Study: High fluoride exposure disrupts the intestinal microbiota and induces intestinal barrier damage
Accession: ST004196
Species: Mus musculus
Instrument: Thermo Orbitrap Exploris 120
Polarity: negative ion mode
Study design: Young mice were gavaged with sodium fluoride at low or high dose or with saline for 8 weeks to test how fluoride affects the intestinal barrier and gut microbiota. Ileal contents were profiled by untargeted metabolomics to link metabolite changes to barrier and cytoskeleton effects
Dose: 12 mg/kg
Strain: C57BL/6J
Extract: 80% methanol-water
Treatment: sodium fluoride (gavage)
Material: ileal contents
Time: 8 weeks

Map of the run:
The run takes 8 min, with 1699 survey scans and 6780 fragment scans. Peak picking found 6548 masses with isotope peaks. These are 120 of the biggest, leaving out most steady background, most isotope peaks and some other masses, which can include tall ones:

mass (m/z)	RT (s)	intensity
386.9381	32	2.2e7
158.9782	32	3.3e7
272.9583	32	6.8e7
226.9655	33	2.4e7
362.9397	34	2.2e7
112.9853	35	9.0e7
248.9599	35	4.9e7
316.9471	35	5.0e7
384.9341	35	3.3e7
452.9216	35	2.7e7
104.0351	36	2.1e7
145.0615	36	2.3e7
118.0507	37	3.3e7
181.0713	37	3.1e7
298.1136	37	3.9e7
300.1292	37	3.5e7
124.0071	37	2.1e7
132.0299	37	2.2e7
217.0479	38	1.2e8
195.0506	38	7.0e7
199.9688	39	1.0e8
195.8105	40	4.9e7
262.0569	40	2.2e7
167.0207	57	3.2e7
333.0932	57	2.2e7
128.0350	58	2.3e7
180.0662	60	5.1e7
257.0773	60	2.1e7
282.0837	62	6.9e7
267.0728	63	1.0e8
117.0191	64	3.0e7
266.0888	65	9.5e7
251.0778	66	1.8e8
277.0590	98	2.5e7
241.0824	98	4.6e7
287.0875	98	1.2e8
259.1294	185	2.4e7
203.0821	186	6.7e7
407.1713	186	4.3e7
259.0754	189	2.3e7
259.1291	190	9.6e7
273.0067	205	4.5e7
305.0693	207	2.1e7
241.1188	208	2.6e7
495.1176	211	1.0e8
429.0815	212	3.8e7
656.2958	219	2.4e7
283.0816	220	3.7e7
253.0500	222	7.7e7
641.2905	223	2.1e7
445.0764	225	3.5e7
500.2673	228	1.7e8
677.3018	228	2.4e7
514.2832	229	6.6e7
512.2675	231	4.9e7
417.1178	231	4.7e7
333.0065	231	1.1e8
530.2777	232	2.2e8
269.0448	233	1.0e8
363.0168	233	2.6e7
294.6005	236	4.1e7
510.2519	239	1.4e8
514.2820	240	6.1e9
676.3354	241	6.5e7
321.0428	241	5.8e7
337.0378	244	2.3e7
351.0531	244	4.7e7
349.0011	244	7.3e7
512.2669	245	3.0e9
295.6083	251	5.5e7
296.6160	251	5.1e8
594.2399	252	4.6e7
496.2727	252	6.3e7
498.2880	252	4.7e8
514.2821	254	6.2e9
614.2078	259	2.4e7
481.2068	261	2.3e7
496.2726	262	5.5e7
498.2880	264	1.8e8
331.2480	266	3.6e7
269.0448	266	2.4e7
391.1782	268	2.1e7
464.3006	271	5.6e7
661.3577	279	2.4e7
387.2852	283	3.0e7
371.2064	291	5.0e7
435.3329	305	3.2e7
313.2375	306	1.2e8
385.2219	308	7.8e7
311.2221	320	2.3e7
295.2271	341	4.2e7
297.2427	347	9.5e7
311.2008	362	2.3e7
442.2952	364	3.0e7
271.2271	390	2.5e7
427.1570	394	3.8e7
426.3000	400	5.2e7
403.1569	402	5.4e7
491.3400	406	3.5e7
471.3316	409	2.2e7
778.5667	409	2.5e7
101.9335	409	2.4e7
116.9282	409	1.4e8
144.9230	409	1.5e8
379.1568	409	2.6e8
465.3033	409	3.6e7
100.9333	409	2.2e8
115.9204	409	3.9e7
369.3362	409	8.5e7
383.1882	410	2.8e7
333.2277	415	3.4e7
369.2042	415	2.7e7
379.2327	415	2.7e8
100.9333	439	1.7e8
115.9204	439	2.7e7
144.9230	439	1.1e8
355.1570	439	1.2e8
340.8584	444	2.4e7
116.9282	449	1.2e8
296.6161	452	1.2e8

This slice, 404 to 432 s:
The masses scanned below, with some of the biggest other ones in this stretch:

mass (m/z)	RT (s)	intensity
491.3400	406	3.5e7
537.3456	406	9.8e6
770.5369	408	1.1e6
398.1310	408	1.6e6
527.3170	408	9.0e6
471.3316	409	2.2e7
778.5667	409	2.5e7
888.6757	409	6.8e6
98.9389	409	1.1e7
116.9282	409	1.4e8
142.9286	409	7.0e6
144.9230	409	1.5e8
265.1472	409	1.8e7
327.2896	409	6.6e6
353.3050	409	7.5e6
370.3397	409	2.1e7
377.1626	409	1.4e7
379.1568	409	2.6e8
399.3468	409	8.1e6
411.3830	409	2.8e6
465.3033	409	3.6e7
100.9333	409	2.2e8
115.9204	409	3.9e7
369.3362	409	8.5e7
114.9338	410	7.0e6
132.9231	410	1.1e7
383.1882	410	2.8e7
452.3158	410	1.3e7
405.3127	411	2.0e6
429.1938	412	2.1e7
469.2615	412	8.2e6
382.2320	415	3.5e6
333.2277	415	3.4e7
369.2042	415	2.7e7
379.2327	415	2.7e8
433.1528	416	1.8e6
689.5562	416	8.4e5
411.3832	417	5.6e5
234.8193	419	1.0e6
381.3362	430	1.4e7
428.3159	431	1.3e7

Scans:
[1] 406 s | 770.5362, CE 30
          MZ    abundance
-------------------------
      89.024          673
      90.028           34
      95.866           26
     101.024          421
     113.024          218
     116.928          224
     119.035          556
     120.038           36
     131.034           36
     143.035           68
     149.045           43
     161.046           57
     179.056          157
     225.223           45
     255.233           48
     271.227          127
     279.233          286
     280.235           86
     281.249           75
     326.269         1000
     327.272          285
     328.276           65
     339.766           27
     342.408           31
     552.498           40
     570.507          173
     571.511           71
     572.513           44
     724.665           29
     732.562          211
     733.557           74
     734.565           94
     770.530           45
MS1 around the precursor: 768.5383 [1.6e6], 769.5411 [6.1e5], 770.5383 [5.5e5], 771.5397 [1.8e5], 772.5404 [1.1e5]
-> Low-mass fragments fit 161.046 C6H9O5-, 143.035 C6H7O4-, 119.035 C4H7O4-, 113.024 C5H5O3-, 101.024 C4H5O3-, 89.024 C3H5O3-. Often a marker: 113.024 (hexuronic acid or hexose fragment), 89.024 (lactate); isomers are possible.

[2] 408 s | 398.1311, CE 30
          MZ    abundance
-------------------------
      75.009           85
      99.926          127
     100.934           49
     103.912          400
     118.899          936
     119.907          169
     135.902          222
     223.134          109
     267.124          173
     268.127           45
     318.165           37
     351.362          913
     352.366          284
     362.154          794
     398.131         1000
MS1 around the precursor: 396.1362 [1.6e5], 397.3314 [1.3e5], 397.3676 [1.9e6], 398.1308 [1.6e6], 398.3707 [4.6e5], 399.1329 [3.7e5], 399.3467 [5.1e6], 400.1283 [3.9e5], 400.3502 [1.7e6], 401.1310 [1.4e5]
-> Neutral losses: HCl to 362.154. Low-mass fragments fit 75.009 C2H3O3-. The spectrum may be mixed.

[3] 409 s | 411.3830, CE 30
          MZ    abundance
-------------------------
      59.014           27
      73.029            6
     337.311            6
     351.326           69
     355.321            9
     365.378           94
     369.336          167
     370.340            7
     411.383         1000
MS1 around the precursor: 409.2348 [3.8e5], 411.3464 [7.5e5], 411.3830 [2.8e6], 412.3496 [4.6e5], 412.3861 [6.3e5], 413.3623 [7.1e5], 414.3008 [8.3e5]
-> Composition C26H51O3-; not identified further. Likely class: Fatty Acyls. A better scan would help confirm this.
Assigned peaks: 59.014 C2H3O2- | 351.326 C23H43O2- (loss of C3H8O) | 355.321 C22H43O3- (loss of C4H8) | 365.378 C25H49O- (loss of CH2O2) | 369.336 C23H45O3- (loss of C3H6) | 411.383 precursor

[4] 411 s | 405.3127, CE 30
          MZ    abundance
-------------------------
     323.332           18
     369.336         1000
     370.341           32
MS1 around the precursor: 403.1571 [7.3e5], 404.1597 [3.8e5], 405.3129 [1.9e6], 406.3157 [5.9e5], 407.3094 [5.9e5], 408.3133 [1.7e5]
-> Ion formula probably C23H46ClO3-.
Assigned peaks: 369.336 C23H45O3- (loss of HCl)

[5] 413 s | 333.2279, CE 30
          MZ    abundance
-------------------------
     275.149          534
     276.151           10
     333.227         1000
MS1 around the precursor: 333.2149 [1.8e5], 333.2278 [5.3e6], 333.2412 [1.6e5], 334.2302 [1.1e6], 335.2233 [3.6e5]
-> Composition C17H33O6-; not identified further. A better scan would help confirm this.
Assigned peaks: 275.149 C13H23O6- (loss of C4H10) | 333.227 precursor

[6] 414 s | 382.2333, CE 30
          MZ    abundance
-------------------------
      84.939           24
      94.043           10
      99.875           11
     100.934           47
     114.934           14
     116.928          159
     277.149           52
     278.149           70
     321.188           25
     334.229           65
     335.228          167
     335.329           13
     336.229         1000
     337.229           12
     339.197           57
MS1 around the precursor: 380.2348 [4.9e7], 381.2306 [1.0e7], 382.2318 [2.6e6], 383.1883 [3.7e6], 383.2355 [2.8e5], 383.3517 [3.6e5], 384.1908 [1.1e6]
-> Neutral losses: CH2O2 to 336.229. Candidate ion formulas, none certain: C19H32N3O5- 0.30.

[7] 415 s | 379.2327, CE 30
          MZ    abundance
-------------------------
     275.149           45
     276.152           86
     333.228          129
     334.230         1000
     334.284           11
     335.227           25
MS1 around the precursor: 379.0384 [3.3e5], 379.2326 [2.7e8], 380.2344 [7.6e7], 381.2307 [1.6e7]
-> Appears at about the same time as scan 5, and together they fit one molecule, C17H34O6, as [M-H]- there and [M+HCOO]- here. That would make the ion C18H35O8-.

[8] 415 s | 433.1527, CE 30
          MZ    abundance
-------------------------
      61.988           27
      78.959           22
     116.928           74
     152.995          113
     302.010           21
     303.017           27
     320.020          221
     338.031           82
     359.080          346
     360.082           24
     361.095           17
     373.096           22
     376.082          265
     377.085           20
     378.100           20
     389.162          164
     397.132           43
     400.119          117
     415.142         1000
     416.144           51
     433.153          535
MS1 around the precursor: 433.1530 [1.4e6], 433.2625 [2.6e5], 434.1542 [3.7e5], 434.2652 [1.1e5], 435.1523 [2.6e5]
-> Neutral losses: H2O to 415.142, CO2 to 389.162. Candidate ion formulas, none certain: C22H26ClN2O5- 0.38; C21H26N2O6P- 0.36; C19H29O9S- 0.23.

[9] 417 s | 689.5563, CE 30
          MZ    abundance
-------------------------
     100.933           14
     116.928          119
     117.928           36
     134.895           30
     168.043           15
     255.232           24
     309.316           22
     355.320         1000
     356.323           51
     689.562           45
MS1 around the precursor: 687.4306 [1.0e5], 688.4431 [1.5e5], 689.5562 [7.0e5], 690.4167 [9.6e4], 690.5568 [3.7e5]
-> Candidate ion formulas, none certain: C39H77O9- 0.84; C40H73N4O5- 0.14.

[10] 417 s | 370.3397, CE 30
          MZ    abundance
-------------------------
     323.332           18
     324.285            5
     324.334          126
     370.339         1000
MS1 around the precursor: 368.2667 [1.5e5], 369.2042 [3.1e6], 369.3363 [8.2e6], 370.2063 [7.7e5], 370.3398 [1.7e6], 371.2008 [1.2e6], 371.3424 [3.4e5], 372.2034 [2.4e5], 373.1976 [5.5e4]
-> Composition C23H45O3-; not identified further. The selected precursor is its M+1 isotope peak.

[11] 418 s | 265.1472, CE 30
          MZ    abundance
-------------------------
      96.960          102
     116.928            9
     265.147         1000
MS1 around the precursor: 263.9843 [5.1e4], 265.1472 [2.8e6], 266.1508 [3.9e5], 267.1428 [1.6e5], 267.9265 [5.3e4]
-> [M-H]- of C12H26O4S: Dodecyl sulfate, CCCCCCCCCCCCOS(=O)(=O)O, or an isomer much like it.
Assigned peaks: 96.960 HO4S- (loss of C12H24) | 265.147 precursor

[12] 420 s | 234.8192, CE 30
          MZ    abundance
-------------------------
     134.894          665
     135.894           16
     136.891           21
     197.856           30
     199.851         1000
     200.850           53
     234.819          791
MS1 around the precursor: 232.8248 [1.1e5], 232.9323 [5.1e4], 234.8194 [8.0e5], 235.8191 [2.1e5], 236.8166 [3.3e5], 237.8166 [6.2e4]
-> Likely inorganic or metal-containing ion.

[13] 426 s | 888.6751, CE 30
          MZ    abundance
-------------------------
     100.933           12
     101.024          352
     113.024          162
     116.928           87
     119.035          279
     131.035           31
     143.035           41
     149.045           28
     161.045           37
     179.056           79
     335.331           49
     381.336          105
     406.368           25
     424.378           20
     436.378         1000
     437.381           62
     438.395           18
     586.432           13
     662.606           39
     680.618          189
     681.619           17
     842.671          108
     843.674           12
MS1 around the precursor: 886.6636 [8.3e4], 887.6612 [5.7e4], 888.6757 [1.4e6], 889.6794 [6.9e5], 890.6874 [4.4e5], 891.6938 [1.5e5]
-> Composition C49H94NO12-; not identified further.
Assigned peaks: 101.024 C4H5O3- | 113.024 C5H5O3- | 119.035 C4H7O4- | 143.035 C6H7O4- | 179.056 C6H11O6- | 335.331 C23H43O- | 381.336 C24H45O3- | 436.378 C27H50NO3- | 680.618 C42H82NO5- | 842.671 C48H92NO10- (loss of CH2O2)

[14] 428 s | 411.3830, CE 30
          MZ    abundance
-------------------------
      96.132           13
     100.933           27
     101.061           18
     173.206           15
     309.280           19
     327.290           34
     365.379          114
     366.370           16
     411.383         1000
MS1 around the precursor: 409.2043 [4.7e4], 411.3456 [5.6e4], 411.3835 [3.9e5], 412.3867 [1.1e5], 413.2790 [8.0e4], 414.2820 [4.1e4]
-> Composition C26H51O3-; not identified further.
Assigned peaks: 101.061 C5H9O2- | 327.290 C20H39O3- (loss of C6H12) | 365.379 C25H49O- (loss of CH2O2) | 411.383 precursor

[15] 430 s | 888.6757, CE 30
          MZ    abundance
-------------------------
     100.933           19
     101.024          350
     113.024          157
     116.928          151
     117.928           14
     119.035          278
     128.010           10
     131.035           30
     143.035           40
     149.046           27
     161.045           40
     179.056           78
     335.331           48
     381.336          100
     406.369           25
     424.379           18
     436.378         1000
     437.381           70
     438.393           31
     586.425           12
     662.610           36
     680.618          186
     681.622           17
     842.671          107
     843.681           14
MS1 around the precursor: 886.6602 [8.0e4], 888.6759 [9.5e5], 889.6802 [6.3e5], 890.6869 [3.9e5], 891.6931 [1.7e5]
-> Composition C49H94NO12-; not identified further.
Assigned peaks: 101.024 C4H5O3- | 113.024 C5H5O3- | 119.035 C4H7O4- | 179.056 C6H11O6- | 335.331 C23H43O- | 381.336 C24H45O3- | 436.378 C27H50NO3- | 680.618 C42H82NO5- | 842.671 C48H92NO10- (loss of CH2O2)

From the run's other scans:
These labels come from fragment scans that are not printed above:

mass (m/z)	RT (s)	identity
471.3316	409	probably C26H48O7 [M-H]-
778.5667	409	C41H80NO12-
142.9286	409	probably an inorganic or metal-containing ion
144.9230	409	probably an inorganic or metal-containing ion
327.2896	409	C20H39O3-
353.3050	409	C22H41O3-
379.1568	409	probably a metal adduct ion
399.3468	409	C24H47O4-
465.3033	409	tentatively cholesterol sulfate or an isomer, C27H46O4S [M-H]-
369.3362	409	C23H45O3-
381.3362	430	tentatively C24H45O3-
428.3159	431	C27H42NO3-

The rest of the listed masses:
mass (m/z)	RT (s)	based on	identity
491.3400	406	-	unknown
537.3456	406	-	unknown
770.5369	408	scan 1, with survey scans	probably an isotope peak of 768.5380
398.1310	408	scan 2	unknown
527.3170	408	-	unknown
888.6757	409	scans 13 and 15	C49H94NO12-
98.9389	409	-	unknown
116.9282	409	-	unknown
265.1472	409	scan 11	Dodecyl sulfate or an isomer, C12H26O4S [M-H]-, usually a lab contaminant
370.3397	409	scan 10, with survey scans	probably an isotope peak of 369.3362
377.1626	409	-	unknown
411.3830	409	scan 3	probably C26H51O3-
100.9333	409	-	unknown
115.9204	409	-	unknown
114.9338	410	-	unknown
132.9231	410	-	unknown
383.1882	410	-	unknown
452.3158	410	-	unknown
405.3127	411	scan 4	tentatively C23H46ClO3-
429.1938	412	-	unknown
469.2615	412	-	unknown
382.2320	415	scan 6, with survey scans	probably an isotope peak of 379.2327
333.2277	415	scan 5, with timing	probably [M-H]- of the molecule that gives 379.2327 (tentatively C17H34O6)
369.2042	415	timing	probably [M+Cl]- of the molecule that gives 379.2327 (tentatively C17H34O6)
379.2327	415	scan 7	tentatively C18H35O8- (the spectrum may be mixed), which with 333.2277 and 369.2042 fits [M+HCOO]- of C17H34O6
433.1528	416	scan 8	unknown
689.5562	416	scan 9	unknown
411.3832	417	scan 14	C26H51O3-
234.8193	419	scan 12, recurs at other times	probably an inorganic or metal-containing ion (perhaps background, or a peak's tail)

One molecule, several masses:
- At 415 s, 3 masses probably come from one molecule, C17H34O6: 379.2327 [M+HCOO]-, 333.2277 [M-H]- and 369.2042 [M+Cl]-.